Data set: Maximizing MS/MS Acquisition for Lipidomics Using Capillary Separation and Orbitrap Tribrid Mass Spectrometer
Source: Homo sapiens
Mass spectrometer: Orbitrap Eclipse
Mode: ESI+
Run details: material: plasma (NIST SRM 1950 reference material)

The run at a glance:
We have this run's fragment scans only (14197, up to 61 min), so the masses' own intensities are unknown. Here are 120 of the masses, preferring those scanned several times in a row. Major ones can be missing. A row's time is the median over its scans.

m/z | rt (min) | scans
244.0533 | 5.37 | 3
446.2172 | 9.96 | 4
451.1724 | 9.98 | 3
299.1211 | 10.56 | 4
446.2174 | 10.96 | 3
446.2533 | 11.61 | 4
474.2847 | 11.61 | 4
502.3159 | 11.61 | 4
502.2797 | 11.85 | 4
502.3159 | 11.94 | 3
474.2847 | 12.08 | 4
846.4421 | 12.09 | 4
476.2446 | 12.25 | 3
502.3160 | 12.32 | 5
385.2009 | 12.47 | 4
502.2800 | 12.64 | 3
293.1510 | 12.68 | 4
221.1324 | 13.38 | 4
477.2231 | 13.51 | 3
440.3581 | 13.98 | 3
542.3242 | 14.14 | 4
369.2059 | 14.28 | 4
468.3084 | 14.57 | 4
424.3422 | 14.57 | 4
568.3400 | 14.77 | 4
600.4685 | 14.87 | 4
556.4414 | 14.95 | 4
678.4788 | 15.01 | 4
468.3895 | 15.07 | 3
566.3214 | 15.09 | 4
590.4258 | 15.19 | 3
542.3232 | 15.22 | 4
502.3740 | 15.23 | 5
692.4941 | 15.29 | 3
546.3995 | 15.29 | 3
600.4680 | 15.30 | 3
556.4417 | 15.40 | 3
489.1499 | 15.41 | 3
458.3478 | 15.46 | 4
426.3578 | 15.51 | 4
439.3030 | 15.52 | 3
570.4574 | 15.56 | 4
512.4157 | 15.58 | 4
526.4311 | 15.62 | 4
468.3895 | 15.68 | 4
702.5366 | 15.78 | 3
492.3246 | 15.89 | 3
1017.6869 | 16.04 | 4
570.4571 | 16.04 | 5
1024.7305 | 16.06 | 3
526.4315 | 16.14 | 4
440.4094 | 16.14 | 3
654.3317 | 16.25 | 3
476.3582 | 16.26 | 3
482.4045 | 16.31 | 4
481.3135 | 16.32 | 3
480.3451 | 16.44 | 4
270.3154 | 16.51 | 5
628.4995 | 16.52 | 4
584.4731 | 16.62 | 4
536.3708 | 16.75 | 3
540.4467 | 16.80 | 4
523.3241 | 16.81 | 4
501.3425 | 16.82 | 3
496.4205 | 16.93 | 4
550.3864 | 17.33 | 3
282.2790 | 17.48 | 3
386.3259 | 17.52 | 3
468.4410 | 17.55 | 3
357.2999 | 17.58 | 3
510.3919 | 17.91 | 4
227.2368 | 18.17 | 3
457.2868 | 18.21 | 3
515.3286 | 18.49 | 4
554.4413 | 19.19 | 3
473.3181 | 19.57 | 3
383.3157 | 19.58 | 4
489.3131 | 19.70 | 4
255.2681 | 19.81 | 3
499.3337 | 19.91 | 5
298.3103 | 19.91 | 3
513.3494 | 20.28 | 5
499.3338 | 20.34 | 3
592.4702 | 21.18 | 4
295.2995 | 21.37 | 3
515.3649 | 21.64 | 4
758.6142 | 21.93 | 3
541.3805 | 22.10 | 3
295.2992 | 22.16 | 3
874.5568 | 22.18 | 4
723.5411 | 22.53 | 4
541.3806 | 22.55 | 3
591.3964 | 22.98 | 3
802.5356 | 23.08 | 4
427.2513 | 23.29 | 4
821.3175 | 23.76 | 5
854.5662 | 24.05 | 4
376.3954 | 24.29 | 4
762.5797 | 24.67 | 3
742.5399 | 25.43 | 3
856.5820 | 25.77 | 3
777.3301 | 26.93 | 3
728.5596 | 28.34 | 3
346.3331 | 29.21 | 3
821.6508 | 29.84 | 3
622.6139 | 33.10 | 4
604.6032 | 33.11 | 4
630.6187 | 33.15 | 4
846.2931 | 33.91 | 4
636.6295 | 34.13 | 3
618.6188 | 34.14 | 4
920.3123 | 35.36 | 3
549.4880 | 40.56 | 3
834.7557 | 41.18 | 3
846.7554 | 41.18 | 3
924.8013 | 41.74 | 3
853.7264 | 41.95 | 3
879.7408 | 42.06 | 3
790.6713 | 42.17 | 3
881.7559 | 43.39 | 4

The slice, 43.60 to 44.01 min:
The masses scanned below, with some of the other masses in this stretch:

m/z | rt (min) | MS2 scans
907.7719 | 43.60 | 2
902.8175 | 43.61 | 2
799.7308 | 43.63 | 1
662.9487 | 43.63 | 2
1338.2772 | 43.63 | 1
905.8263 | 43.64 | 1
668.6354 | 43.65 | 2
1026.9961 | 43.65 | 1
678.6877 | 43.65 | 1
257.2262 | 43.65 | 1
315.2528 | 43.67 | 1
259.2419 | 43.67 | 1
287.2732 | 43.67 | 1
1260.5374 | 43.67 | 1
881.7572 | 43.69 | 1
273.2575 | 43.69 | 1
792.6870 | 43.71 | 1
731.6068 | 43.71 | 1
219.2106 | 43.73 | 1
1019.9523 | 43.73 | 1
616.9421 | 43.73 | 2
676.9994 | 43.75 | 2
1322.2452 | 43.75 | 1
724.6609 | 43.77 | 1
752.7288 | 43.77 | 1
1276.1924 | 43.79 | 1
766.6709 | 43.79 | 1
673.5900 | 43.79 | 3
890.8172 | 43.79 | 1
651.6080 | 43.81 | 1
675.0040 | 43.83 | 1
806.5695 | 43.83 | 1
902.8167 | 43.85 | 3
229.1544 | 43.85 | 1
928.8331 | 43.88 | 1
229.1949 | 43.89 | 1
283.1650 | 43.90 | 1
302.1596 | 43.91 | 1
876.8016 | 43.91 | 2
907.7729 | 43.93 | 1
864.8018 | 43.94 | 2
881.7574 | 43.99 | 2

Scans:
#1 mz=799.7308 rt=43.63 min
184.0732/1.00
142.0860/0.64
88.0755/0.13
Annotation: Small ions: 142.0860 C7H12NO2+, 88.0755 C4H10NO+.

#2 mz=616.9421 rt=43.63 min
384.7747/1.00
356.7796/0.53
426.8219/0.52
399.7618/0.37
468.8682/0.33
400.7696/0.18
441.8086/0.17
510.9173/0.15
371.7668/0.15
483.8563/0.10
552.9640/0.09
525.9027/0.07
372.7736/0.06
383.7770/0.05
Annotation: Reads as inorganic or metal-containing ion. Confidence 0.80.

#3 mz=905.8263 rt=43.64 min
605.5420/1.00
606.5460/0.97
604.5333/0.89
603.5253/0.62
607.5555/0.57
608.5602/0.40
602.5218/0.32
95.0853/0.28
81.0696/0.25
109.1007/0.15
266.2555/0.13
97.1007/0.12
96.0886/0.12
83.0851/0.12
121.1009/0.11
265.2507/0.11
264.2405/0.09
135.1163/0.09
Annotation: Tentative composition C56H109N2O6+. This ion alone may not settle the call.

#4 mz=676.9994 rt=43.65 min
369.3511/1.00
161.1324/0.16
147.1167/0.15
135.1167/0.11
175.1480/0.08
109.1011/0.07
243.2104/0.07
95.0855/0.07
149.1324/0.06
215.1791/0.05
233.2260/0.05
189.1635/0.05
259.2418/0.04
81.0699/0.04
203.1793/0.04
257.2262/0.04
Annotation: Reads as inorganic or metal-containing ion. A better scan would help confirm this. Confidence 0.75.

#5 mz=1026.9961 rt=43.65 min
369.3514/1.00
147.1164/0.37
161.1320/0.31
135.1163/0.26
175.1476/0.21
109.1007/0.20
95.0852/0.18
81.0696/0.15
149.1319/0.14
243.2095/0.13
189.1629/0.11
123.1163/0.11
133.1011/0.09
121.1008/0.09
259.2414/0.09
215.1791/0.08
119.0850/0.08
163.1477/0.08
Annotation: Small ions: 163.1477 C12H19+, 161.1320 C12H17+, 149.1319 C11H17+, 147.1164 C11H15+, 135.1163 C10H15+, 133.1011 C10H13+, 123.1163 C9H15+, 121.1008 C9H13+, 119.0850 C9H11+, 109.1007 C8H13+, 95.0852 C7H11+, 81.0696 C6H9+.

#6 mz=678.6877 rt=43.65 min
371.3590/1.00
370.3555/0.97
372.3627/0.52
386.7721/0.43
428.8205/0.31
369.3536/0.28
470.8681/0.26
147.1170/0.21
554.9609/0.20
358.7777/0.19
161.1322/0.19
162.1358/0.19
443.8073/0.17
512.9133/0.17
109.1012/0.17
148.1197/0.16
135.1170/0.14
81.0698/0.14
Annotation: Small ions: 161.1322 C12H17+, 147.1170 C11H15+, 135.1170 C10H15+, 109.1012 C8H13+, 81.0698 C6H9+.

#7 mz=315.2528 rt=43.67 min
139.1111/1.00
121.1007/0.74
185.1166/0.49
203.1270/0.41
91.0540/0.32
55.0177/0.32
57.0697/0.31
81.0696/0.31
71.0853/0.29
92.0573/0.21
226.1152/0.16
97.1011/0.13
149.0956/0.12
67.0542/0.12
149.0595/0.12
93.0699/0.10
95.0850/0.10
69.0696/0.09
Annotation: C18H35O4+; most likely C18H34O4 as [M+H]+. No structure assigned. Confidence 1.00.
Peak assignments:
- 55.0177: C3H3O+
- 57.0697: C4H9+
- 67.0542: C5H7+
- 69.0696: C5H9+
- 71.0853: C5H11+
- 81.0696: C6H9+
- 91.0540: C7H7+
- 93.0699: C7H9+
- 95.0850: C7H11+
- 97.1011: C7H13+
- 121.1007: C9H13+
- 139.1111: C9H15O+
- 149.0956: C10H13O+
- 185.1166: C10H17O3+
- 203.1270: C10H19O4+

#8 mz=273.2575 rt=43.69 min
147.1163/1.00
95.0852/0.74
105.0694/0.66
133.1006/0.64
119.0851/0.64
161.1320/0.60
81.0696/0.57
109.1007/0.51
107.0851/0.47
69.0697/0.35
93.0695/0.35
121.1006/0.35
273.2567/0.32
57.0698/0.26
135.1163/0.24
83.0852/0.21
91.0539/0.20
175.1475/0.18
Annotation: Ion formula C20H33+; adduct and structure open. Confidence 1.00.
Peak assignments:
- 57.0698: C4H9+
- 69.0697: C5H9+
- 81.0696: C6H9+
- 83.0852: C6H11+
- 91.0539: C7H7+
- 93.0695: C7H9+
- 95.0852: C7H11+
- 105.0694: C8H9+
- 107.0851: C8H11+
- 109.1007: C8H13+
- 119.0851: C9H11+
- 121.1006: C9H13+
- 133.1006: C10H13+
- 135.1163: C10H15+
- 147.1163: C11H15+
- 161.1320: C12H17+
- 175.1475: C13H19+ (C7H14 lost)
- 273.2567: C20H33+ precursor

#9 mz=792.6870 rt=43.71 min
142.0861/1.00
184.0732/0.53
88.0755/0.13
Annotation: Small ions: 142.0861 C7H12NO2+, 88.0755 C4H10NO+.

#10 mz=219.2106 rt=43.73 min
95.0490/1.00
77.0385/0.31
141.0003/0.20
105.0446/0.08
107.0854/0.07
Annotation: Tentative composition C16H27+. The call may need more than this one scan. Some main peaks are unassigned, so the spectrum may be mixed.

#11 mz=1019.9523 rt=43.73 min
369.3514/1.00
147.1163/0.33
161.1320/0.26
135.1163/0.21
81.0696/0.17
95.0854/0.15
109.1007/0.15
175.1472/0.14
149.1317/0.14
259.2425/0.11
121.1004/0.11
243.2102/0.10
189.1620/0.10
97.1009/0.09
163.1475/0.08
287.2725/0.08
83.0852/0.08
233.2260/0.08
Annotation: Small ions: 163.1475 C12H19+, 161.1320 C12H17+, 149.1317 C11H17+, 147.1163 C11H15+, 135.1163 C10H15+, 121.1004 C9H13+, 109.1007 C8H13+, 97.1009 C7H13+, 95.0854 C7H11+, 83.0852 C6H11+, 81.0696 C6H9+.

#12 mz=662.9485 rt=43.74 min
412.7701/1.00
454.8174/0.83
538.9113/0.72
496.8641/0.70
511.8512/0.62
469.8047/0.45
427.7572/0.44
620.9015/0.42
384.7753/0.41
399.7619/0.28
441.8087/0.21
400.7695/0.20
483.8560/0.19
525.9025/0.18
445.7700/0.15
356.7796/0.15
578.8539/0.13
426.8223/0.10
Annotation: Reads as inorganic or metal-containing ion. Confidence 0.80.

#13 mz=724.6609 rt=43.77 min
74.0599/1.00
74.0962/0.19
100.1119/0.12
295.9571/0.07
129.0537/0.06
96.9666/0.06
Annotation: Precursor ion composition C48H86NO3+; no structure assigned.
Peak assignments:
- 129.0537: C6H9O3+

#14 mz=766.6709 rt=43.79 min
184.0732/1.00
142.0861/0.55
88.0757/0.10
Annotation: Small ions: 142.0861 C7H12NO2+, 88.0757 C4H10NO+.

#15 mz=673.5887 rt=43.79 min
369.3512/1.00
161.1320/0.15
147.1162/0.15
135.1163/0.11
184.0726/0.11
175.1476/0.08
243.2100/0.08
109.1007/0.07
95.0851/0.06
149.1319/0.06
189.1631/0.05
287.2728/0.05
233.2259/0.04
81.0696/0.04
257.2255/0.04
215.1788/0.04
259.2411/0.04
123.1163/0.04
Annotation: A weak lead: CE 18:1, C45H78O2, [M+Na]+. This ion alone may not settle the call. Confidence 0.66.
Peak assignments:
- 81.0696: C6H9+
- 95.0851: C7H11+
- 109.1007: C8H13+
- 123.1163: C9H15+
- 135.1163: C10H15+
- 147.1162: C11H15+
- 149.1319: C11H17+
- 161.1320: C12H17+
- 175.1476: C13H19+
- 189.1631: C14H21+
- 215.1788: C16H23+
- 233.2259: C17H29+
- 243.2100: C18H27+
- 257.2255: C19H29+
- 259.2411: C19H31+
- 287.2728: C21H35+
- 369.3512: C27H45+

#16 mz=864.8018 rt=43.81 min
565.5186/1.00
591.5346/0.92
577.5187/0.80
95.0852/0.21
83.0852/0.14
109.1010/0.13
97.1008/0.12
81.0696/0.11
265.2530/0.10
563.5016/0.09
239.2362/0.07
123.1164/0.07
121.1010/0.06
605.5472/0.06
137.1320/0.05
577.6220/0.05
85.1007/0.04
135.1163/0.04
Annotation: [M+NH4]+ of TG 51:1, C54H102O6 (rule-based lipid annotation). Sum composition; the individual chains are not resolved.
Peak assignments:
- 81.0696: C6H9+
- 83.0852: C6H11+
- 85.1007: C6H13+
- 95.0852: C7H11+
- 97.1008: C7H13+
- 109.1010: C8H13+
- 121.1010: C9H13+
- 123.1164: C9H15+
- 135.1163: C10H15+
- 137.1320: C10H17+
- 239.2362: C16H31O+
- 563.5016: C36H67O4+
- 565.5186: C36H69O4+
- 577.5187: C37H69O4+
- 591.5346: C38H71O4+
- 605.5472: C39H73O4+

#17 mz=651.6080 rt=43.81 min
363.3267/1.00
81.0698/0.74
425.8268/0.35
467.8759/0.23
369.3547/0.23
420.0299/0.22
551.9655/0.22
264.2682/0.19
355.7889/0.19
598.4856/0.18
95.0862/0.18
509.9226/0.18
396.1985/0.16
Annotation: Elutes with scan 15, and the two masses fit one molecule, C45H78O2, as [M+Na]+ there and [M+H]+ here. The ion is then C45H79O2+.

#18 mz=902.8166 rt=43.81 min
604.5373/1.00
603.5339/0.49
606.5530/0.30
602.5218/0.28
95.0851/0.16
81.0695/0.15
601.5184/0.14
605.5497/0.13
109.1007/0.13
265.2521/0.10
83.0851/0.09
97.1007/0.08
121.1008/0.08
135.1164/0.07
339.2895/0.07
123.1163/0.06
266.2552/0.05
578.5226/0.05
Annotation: Level 3: TG 54:3 | C57H104O6 | [M+NH4]+.
Peak assignments:
- 81.0695: C6H9+
- 83.0851: C6H11+
- 95.0851: C7H11+
- 97.1007: C7H13+
- 109.1007: C8H13+
- 121.1008: C9H13+
- 123.1163: C9H15+
- 135.1164: C10H15+
- 265.2521: C18H33O+
- 339.2895: C21H39O3+
- 601.5184: C39H69O4+
- 603.5339: C39H71O4+
- 605.5497: C39H73O4+

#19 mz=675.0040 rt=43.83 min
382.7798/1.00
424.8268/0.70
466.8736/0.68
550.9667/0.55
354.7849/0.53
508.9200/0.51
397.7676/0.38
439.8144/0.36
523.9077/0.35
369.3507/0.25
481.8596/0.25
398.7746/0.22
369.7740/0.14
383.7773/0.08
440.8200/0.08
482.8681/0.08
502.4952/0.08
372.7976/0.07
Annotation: Reads as inorganic or metal-containing ion. Confidence 0.80.

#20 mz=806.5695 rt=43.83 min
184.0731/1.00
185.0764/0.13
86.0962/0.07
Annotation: PC 38:6, C46H80NO8P, [M+H]+; phosphatidylcholine by its class-specific fragments.
Peak assignments:
- 86.0962: C5H12N+
- 184.0731: C5H15NO4P+

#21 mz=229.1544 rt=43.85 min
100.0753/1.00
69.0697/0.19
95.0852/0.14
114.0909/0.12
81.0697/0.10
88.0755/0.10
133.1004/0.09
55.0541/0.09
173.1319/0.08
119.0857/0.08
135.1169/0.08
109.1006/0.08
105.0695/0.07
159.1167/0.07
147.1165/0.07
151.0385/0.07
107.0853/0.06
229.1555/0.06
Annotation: Tentative composition C11H21N2O3+. A better scan would help confirm this. Confidence 0.74.
Peak assignments:
- 55.0541: C4H7+
- 69.0697: C5H9+
- 81.0697: C6H9+
- 88.0755: C4H10NO+
- 95.0852: C7H11+
- 100.0753: C5H10NO+
- 105.0695: C8H9+
- 107.0853: C8H11+
- 109.1006: C8H13+
- 114.0909: C6H12NO+
- 119.0857: C9H11+
- 133.1004: C10H13+
- 135.1169: C10H15+ (CH6N2O3 lost)
- 229.1555: C11H21N2O3+ precursor

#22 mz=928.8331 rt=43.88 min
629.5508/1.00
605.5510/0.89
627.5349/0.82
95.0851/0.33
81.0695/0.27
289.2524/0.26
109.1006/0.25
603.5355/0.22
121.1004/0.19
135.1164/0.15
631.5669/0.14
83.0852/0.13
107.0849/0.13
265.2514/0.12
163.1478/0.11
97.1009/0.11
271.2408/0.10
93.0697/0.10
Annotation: Level 3: TG 56:4 | C59H106O6 | [M+NH4]+.
Peak assignments:
- 81.0695: C6H9+
- 83.0852: C6H11+
- 93.0697: C7H9+
- 95.0851: C7H11+
- 97.1009: C7H13+
- 107.0849: C8H11+
- 109.1006: C8H13+
- 121.1004: C9H13+
- 135.1164: C10H15+
- 163.1478: C12H19+
- 265.2514: C18H33O+
- 271.2408: C20H31+
- 289.2524: C20H33O+
- 627.5349: C41H71O4+
- 629.5508: C41H73O4+

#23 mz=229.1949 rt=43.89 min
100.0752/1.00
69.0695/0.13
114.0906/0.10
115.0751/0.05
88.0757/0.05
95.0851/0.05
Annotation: Tentative composition C17H25+. The call may need more than this one scan. Some main peaks are unassigned, so the spectrum may be mixed.

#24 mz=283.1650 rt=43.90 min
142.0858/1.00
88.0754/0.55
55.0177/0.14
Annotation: Tentative composition C14H23N2O4+. Confidence 0.74.
Peak assignments:
- 55.0177: C3H3O+
- 88.0754: C4H10NO+
- 142.0858: C7H12NO2+

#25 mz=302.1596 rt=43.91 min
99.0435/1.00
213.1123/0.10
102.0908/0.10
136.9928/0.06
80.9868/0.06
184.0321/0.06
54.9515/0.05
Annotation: Tentative composition C14H24NO6+. Confidence 0.77.
Peak assignments:
- 99.0435: C5H7O2+
- 102.0908: C5H12NO+
- 213.1123: C11H17O4+ (C3H7NO2 lost)

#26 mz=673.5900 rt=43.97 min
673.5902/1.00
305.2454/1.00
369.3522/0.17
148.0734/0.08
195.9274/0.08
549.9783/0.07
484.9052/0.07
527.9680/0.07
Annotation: Ion formula C45H78NaO2+; adduct and structure open. This ion alone may not settle the call.

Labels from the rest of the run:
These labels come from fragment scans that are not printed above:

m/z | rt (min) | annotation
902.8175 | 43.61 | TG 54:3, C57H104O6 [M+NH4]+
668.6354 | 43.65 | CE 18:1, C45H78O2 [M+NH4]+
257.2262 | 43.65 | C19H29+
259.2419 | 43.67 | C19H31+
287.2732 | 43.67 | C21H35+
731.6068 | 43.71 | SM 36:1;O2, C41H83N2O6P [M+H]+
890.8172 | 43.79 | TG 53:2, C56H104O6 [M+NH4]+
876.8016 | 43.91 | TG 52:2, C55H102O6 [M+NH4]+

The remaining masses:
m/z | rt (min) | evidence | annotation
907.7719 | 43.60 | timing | probably [M+Na]+ of the molecule that gives 902.8175 (TG 54:3)
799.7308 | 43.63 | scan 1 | unlabelled
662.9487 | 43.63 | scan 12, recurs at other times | probably an inorganic or metal-containing ion (perhaps background, or a peak's tail)
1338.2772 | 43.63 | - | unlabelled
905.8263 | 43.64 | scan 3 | tentatively C56H109N2O6+
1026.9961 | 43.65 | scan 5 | unlabelled
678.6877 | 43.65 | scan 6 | unlabelled
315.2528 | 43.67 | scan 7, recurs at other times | probably C18H34O4 [M+H]+ (perhaps background, or a peak's tail)
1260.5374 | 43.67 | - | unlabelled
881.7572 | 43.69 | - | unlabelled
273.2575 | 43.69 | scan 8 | C20H33+
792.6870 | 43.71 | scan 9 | unlabelled
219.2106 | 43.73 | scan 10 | tentatively C16H27+ (the spectrum may be mixed)
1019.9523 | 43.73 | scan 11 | unlabelled
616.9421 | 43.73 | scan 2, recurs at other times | probably an inorganic or metal-containing ion (perhaps background, or a peak's tail)
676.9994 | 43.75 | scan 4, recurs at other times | probably an inorganic or metal-containing ion (perhaps background, or a peak's tail)
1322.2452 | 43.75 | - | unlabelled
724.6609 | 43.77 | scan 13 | C48H86NO3+
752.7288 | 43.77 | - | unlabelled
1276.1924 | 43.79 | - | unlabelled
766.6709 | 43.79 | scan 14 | unlabelled
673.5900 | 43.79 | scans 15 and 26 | tentatively CE 18:1, C45H78O2 [M+Na]+
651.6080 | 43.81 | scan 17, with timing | probably [M+H]+ of the molecule that gives 673.5900 (tentatively CE 18:1)
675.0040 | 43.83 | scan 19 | probably an inorganic or metal-containing ion
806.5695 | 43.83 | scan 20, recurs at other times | PC 38:6, C46H80NO8P [M+H]+ (perhaps background, or a peak's tail)
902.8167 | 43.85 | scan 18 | TG 54:3, C57H104O6 [M+NH4]+
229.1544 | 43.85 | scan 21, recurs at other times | tentatively C11H21N2O3+ (perhaps background, or a peak's tail)
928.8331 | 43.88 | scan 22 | TG 56:4, C59H106O6 [M+NH4]+
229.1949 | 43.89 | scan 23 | tentatively C17H25+ (the spectrum may be mixed)
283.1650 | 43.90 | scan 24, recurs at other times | tentatively C14H23N2O4+ (perhaps background, or a peak's tail)
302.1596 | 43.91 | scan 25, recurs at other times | tentatively C14H24NO6+ (perhaps background, or a peak's tail)
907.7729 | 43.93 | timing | probably [M+Na]+ of the molecule that gives 902.8167 (TG 54:3)
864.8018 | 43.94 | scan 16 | TG 51:1, C54H102O6 [M+NH4]+
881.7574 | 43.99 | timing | probably [M+Na]+ of the molecule that gives 876.8016 (TG 52:2)

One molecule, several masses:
- At 43.61 min, 2 masses probably come from one molecule, TG 54:3 (C57H104O6): 902.8175 [M+NH4]+ and 907.7719 [M+Na]+.
- At 43.79 min, 2 masses probably come from one molecule, tentatively CE 18:1 (C45H78O2): 673.5900 [M+Na]+ and 651.6080 [M+H]+.
- At 43.85 min, 2 masses probably come from one molecule, TG 54:3 (C57H104O6): 902.8167 [M+NH4]+ and 907.7729 [M+Na]+.
- At 43.91 min, 2 masses probably come from one molecule, TG 52:2 (C55H102O6): 876.8016 [M+NH4]+ and 881.7574 [M+Na]+.